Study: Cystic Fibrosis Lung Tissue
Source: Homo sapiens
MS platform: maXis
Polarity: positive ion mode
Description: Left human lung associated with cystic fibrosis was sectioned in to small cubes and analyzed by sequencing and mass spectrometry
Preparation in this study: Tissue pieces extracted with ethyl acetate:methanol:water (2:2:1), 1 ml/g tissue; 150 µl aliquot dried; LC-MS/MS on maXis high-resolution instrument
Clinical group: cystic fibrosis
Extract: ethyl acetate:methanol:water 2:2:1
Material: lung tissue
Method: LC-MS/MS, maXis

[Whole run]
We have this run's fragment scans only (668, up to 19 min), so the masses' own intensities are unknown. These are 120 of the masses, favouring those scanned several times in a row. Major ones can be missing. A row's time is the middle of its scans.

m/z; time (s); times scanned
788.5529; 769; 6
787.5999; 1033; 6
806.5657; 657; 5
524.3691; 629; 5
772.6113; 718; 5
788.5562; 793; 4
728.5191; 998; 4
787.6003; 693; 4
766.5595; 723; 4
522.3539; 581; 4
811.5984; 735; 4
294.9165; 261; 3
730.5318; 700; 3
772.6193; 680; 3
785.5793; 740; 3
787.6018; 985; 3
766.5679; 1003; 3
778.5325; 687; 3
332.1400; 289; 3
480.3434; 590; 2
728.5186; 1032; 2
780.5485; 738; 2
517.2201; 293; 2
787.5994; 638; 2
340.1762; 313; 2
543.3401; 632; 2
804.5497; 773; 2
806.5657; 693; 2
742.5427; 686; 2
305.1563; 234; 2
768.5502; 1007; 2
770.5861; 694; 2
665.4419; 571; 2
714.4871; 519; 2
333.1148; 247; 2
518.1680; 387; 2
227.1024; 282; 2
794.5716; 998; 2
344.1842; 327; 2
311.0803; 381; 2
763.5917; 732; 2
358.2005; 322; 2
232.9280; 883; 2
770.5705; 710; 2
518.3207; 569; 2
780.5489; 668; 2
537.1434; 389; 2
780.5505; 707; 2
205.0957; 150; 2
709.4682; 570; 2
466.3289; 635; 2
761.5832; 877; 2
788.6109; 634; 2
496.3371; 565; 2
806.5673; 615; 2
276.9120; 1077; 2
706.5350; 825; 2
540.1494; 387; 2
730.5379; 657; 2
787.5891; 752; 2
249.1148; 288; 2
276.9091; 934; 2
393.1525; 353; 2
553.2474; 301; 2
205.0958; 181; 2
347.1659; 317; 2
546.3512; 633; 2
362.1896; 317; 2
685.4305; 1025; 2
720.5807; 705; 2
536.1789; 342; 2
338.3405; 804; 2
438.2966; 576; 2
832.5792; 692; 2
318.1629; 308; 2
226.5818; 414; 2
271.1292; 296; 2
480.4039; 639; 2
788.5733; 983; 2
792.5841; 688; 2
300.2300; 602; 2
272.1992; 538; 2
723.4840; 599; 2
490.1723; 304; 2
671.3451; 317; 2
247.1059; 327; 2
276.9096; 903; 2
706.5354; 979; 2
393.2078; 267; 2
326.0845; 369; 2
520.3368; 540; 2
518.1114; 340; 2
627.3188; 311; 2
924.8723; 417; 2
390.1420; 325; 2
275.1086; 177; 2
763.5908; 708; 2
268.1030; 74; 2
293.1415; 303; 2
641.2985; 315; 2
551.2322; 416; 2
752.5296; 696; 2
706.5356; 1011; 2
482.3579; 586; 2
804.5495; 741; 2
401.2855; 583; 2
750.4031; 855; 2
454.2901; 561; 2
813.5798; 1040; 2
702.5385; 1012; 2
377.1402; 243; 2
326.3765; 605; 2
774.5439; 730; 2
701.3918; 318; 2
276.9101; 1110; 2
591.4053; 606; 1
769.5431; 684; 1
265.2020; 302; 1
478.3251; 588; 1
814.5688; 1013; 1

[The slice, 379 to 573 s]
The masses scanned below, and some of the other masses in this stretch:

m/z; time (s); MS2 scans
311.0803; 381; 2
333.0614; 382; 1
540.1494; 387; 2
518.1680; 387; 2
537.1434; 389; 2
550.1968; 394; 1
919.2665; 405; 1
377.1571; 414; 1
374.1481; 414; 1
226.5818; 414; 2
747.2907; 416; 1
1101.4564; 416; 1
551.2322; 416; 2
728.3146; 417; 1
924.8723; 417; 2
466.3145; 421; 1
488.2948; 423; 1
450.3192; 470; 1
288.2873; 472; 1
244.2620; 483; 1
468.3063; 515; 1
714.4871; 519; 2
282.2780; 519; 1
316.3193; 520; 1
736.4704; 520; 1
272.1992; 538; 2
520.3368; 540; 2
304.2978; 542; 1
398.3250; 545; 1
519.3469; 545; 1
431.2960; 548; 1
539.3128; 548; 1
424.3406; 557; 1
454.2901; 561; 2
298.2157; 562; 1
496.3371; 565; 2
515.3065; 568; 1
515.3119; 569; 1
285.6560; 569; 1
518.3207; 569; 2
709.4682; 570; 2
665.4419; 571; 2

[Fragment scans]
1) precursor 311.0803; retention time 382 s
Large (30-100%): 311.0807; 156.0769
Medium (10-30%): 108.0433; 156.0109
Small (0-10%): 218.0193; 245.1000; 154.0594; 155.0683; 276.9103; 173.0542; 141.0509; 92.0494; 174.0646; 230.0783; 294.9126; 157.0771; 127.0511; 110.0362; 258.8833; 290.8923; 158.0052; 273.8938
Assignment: Likely Sulfadimethoxine, COc1cc(NS(=O)(=O)c2ccc(N)cc2)nc(OC)n1 (C12H14N4O4S, [M+H]+). (p = 0.76). Class: Benzene and substituted derivatives.
Fragment ions:
92.0494 = C6H6N+ (piece *c1ccc(N)cc1)
108.0433 = C6H6NO+
127.0511 = C5H7N2O2+ (loss of C7H8N2O2S)
155.0683 = C6H9N3O2+•
156.0109 = C6H6NO2S+ (piece *S(=O)(=O)c1ccc(N)cc1)
156.0769 = C6H10N3O2+ (piece *Nc1cc(OC)nc(OC)n1)
173.0542 = C6H9N2O4+ (loss of C6H6N2S)
174.0646 = C9H8N3O+ (loss of C3H7NO3S)
311.0807 = precursor
Candidates for C12H14N4O4S [M+H]+, with the chance of each:
0.76 Sulfadimethoxine, COc1cc(NS(=O)(=O)c2ccc(N)cc2)nc(OC)n1
0.09 sulphamoprine, COc1cc(OC)nc(NS(=O)(=O)c2ccc(N)cc2)n1
0.05 Sulfadoxine, COc1ncnc(NS(=O)(=O)c2ccc(N)cc2)c1OC
0.10 none of these

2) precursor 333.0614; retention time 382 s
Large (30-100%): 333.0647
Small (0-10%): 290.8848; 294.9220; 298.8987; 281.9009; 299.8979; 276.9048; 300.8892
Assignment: Comes out with scan 1, and together they fit one molecule, C12H14N4O4S, as [M+H]+ there and [M+Na]+ here. So this ion is probably C12H14N4NaO4S+.

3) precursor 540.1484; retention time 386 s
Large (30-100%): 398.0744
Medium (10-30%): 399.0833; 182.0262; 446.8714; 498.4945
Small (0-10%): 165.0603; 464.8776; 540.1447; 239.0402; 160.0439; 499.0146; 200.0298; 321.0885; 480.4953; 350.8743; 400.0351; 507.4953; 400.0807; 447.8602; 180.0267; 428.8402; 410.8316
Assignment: [M+Na]+ of C23H27N5O7S; a weak lead is piperacillin, CCN1CCN(C(=O)NC(C(=O)NC2C(=O)N3C2SC(C)(C)C3C(=O)O)c2ccccc2)C(=O)C1=O or something close to it. (p = 0.64).
Fragment ions:
182.0262 = C8H8NO2S+
200.0298 = C6H6N3O5+
400.0351 = C16H10N5O6S+
540.1447 = precursor

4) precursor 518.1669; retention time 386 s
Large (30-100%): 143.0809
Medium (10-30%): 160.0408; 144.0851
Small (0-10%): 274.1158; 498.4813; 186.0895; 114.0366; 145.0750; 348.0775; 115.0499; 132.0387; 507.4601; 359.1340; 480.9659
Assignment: Elutes with scan 3, and the two masses fit one molecule, C23H27N5O7S, as [M+Na]+ there and [M+H]+ here. C23H27N5O7S, [M+H]+: piperacillin or an isomer (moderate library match). N1(CC)CCN(C(=O)NC(C(=O)NC2C(=O)N3C2SC(C)(C)C3C(=O)O)c2ccccc2)C(=O)C1=O.
Fragment ions:
114.0366 = C5H8NS+
115.0499 = C4H7N2O2+
143.0809 = C6H11N2O2+

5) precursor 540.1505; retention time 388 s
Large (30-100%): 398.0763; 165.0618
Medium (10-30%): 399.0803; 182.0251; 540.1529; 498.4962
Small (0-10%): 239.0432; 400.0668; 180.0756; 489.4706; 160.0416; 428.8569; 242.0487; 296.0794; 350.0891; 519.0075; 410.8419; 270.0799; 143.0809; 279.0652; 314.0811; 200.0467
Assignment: Likely piperacillin, CCN1CCN(C(=O)NC(C(=O)NC2C(=O)N3C2SC(C)(C)C3C(=O)O)c2ccccc2)C(=O)C1=O or a close isomer (C23H27N5O7S, [M+Na]+). (p = 0.82).
Fragment ions:
143.0809 = C6H11N2O2+
160.0416 = C6H10NO2S+
180.0756 = C8H10N3O2+
400.0668 = C15H15N5NaO5S+ (loss of C8H12O2)
540.1529 = precursor

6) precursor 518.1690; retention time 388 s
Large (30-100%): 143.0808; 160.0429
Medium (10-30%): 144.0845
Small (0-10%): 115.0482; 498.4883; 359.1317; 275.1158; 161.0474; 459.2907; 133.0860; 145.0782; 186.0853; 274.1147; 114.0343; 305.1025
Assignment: Appears at about the same time as scan 5, and the two masses fit one molecule, C23H27N5O7S, as [M+Na]+ there and [M+H]+ here. Level 3: C23H27N5O7S | [M+H]+ | piperacillin or isomer | CCN1CCN(C(=O)NC(C(=O)NC2C(=O)N3C2SC(C)(C)C3C(=O)O)c2ccccc2)C(=O)C1=O.
Fragment ions:
143.0808 = C6H11N2O2+
160.0429 = C6H10NO2S+
274.1147 = C9H16N5O5+

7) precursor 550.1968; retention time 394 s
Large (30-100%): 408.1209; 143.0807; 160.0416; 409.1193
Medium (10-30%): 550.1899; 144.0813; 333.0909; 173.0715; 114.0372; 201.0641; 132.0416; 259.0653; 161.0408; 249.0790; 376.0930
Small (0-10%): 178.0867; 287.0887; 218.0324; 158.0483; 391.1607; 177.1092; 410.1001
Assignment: Tentative composition C24H32N5O8S+. (p = 0.59). Class: Carboxylic acids and derivatives.
Fragment ions:
114.0372 = C5H8NS+
143.0807 = C6H11N2O2+
160.0416 = C6H10NO2S+
161.0408 = C10H9S+
173.0715 = C10H9N2O+
178.0867 = C10H12NO2+
333.0909 = C16H17N2O4S+
410.1001 = C17H20N3O7S+ (loss of C7H12N2O)
550.1899 = precursor
Candidates for C24H31N5O8S [M+H]+, with the chance of each:
0.10 CCN1CCN(C(=O)NC(C(=O)NC(C(=O)O)C2NC(C(=O)OC)C(C)(C)S2)c2ccccc2)C(=O)C1=O (in silico)
0.09 CCN1CCN(C(=O)NC(C(=O)NC(C(=O)OC)C2NC(C(=O)O)C(C)(C)S2)c2ccccc2)C(=O)C1=O
0.81 none of these

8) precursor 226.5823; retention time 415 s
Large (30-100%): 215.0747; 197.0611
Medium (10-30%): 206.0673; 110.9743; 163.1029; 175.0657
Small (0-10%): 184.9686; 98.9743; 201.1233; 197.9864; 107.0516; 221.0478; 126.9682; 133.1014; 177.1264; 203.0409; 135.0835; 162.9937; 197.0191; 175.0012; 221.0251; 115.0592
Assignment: Not annotated.

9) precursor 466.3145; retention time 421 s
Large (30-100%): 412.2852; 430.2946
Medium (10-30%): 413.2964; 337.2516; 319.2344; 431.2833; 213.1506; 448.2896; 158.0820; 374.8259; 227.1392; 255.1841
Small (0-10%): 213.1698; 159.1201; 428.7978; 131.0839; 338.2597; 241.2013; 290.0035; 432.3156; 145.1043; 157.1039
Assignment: Composition C26H44NO6+; not identified further. (p = 0.99).
Fragment ions:
213.1506 = C15H19N+•
337.2516 = C24H33O+
412.2852 = C26H38NO3+ (loss of 3 H2O)
430.2946 = C26H40NO4+ (loss of 2 H2O)
Candidates for C26H43NO6 [M+H]+, with the chance of each:
0.05 CC(CCC(=O)NCC(=O)O)C1CCC2C3(O)CCC4CC(O)CCC4(C)C3CC(O)C12C
0.04 glycohyocholic acid, CC(CCC(=O)NCC(=O)O)C1CCC2C3C(O)C(O)C4CC(O)CCC4(C)C3CCC12C
0.03 glycocholic acid, CC(CCC(=O)NCC(=O)O)C1CCC2C3C(O)CC4CC(O)CCC4(C)C3CC(O)C12C
0.88 none of these

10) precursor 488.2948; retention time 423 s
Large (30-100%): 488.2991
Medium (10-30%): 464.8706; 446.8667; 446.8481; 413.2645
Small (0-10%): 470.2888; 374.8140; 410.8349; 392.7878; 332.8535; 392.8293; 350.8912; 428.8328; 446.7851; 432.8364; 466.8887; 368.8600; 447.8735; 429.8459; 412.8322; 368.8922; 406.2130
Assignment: Composition C26H43NNaO6+; not identified further. Another ion of the same compound would help confirm this.

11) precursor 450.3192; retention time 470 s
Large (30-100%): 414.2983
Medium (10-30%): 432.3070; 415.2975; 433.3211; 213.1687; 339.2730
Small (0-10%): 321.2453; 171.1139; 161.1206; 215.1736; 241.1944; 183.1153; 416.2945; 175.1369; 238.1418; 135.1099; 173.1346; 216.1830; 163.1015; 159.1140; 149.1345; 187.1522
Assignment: Likely formula C26H43NO5 ([M+H]+, ion C26H44NO5+). (p = 0.76).
Fragment ions:
183.1153 = C14H15+
238.1418 = C13H20NO3+
241.1944 = C18H25+
414.2983 = C26H40NO3+ (loss of 2 H2O)
432.3070 = C26H42NO4+ (loss of H2O)
Candidates for C26H43NO5 [M+H]+, with the chance of each:
0.28 glycodeoxycholic acid, CC(CCC(=O)NCC(=O)O)C1CCC2C3CCC4CC(O)CCC4(C)C3CC(O)C12C
0.04 Glycohyodeoxycholic acid, CC(CCC(=O)NCC(=O)O)C1CCC2C3CC(O)C4CC(O)CCC4(C)C3CCC12C
0.68 none of these

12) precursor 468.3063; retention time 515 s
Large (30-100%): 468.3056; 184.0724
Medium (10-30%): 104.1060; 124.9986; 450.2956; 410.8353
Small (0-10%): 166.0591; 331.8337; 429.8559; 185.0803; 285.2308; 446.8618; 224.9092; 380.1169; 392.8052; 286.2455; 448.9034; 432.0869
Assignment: LPC 14:0, C22H46NO7P, [M+H]+; lysophosphatidylcholine by its class-specific fragments.
Fragment ions:
104.1060 = C5H14NO+
124.9986 = C2H6O4P+
185.0803 = C9H13O4+
450.2956 = C22H45NO6P+ (loss of H2O)
468.3056 = precursor

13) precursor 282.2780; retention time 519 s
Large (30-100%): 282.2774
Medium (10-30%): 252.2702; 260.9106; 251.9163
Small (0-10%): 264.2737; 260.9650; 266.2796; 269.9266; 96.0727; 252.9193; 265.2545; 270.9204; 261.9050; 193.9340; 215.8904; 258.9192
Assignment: Tentative composition C18H36NO+.

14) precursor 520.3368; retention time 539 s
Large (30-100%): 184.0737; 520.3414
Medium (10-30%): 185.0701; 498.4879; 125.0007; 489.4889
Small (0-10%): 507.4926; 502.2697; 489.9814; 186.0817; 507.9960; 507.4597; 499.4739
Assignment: Likely formula C26H50NO7P ([M+H]+, ion C26H51NO7P+). A better scan would help confirm this. (p = 0.91).
Fragment ions:
125.0007 = C2H6O4P+
520.3414 = precursor

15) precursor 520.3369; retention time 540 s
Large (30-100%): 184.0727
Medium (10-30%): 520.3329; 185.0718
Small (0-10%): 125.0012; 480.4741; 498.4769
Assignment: Likely formula C26H50NO7P ([M+H]+, ion C26H51NO7P+). (p = 0.94)

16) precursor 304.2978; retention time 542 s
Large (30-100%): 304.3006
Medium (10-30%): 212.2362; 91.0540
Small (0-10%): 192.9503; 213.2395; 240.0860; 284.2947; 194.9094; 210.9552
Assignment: Composition C21H38N+; not identified further.

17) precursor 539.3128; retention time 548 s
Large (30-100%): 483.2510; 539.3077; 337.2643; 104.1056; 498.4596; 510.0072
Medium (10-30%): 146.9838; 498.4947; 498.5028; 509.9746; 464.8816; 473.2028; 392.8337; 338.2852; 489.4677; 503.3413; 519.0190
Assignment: Losses from the precursor: C4H8 to 483.2510. Fragments with one fitting formula: 104.1056 C5H14NO+.

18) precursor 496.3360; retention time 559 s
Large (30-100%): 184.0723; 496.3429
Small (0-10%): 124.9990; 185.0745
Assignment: Composition C24H51NO7P+; not identified further. (p = 0.99).
Fragment ions:
124.9990 = C2H6O4P+
496.3429 = precursor

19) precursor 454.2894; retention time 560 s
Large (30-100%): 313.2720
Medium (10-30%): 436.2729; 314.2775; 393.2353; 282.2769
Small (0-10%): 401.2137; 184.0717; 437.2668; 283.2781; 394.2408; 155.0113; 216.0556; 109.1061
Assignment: Composition C21H45NO7P+; not identified further. (p = 0.98). Class: Glycerophospholipids. A better scan would help confirm this.
Fragment ions:
282.2769 = C18H36NO+ (loss of C3H9O6P)
313.2720 = C19H37O3+ (loss of C2H8NO4P)
437.2668 = C21H42O7P+ (loss of NH3)

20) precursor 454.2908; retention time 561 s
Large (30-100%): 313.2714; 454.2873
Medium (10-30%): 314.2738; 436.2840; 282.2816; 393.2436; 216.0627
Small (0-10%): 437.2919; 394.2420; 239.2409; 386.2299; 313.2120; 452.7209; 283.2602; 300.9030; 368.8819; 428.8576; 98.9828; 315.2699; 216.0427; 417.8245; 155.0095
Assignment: Lipid: LPE 16:0 (C21H44NO7P, [M+H]+). The spectrum gives chain length, not branching or attachment site.
Fragment ions:
98.9828 = H4O4P+
216.0627 = C5H15NO6P+
313.2120 = C14H34O5P+ (loss of C7H11NO2)
313.2714 = C19H37O3+ (loss of C2H8NO4P)
386.2299 = C16H37NO7P+ (loss of C5H8)
436.2840 = C21H43NO6P+ (loss of H2O)
454.2873 = precursor

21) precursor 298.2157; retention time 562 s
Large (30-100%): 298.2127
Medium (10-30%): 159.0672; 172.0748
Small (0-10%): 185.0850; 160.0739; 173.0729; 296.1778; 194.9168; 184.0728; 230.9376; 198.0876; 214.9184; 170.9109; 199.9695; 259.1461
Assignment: Formula candidates: C20H28NO+, score 0.26.

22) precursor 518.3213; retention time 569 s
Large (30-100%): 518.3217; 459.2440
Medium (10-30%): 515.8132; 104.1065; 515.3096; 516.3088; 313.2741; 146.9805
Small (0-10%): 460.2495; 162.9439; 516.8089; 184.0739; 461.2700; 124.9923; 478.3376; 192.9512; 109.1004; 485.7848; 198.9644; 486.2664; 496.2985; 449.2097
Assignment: A weak lead: LPC 16:0, C24H50NO7P, [M+Na]+. (p = 0.65).
Fragment ions:
104.1065 = C5H14NO+
109.1004 = C8H13+
146.9805 = C2H5NaO4P+
192.9512 = C2H3NaO7P+
313.2741 = C19H37O3+
459.2440 = C21H41NaO7P+ (loss of C3H9N)
518.3217 = precursor

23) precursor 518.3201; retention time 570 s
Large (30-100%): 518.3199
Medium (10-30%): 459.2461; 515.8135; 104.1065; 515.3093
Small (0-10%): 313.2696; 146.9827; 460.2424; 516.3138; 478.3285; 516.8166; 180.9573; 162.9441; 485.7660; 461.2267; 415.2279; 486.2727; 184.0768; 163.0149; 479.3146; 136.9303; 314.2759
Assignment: A weak lead: LPC 16:0, C24H50NO7P, [M+Na]+.

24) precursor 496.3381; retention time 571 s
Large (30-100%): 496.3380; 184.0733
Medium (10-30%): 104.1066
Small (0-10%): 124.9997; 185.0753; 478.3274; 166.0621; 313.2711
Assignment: Comes out with scan 22, and the two masses fit one molecule, C24H50NO7P, as [M+Na]+ there and [M+H]+ here. lysophosphatidylcholine; LPC 16:0; C24H50NO7P; [M+H]+. The spectrum gives chain length, not branching or attachment site.
Fragment ions:
104.1066 = C5H14NO+
124.9997 = C2H6O4P+
166.0621 = C5H13NO3P+
478.3274 = C24H49NO6P+ (loss of H2O)
496.3380 = precursor

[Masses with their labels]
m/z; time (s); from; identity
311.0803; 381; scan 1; likely Sulfadimethoxine, C12H14N4O4S [M+H]+, often an added standard
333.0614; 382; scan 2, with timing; probably [M+Na]+ of the molecule that gives 311.0803 (likely Sulfadimethoxine), often an added standard
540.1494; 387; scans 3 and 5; likely piperacillin or an isomer, C23H27N5O7S [M+Na]+
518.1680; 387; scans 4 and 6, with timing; probably [M+H]+ of the molecule that gives 540.1494 (likely piperacillin or an isomer)
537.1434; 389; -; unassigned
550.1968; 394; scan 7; tentatively C24H32N5O8S+
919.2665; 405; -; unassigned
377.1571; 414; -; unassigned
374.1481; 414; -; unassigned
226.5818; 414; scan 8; unassigned
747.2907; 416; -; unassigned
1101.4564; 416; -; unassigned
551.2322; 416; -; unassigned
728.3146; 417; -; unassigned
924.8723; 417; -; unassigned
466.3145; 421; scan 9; C26H44NO6+
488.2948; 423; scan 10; probably C26H43NNaO6+
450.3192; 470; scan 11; probably C26H43NO5 [M+H]+
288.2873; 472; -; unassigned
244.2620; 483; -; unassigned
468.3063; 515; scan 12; LPC 14:0, C22H46NO7P [M+H]+
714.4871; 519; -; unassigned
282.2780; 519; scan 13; tentatively C18H36NO+
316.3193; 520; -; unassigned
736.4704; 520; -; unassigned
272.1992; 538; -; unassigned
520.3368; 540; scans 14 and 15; probably C26H50NO7P [M+H]+
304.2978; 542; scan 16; probably C21H38N+
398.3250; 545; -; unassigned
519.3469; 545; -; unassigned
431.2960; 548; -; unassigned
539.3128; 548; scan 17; unassigned
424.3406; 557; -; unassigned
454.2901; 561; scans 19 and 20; LPE 16:0, C21H44NO7P [M+H]+
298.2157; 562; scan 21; unassigned
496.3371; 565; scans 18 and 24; LPC 16:0, C24H50NO7P [M+H]+
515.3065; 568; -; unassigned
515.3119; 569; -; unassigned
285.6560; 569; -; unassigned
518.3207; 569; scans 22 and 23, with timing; probably [M+Na]+ of the molecule that gives 496.3371 (LPC 16:0)
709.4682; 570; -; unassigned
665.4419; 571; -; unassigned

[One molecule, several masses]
- At 381 s, 2 masses probably come from one molecule, likely Sulfadimethoxine (C12H14N4O4S), often an added standard: 311.0803 [M+H]+ and 333.0614 [M+Na]+.
- At 387 s, 2 masses probably come from one molecule, likely piperacillin or an isomer (C23H27N5O7S): 540.1494 [M+Na]+ and 518.1680 [M+H]+.
- At 565 s, 2 masses probably come from one molecule, LPC 16:0 (C24H50NO7P): 496.3371 [M+H]+ and 518.3207 [M+Na]+.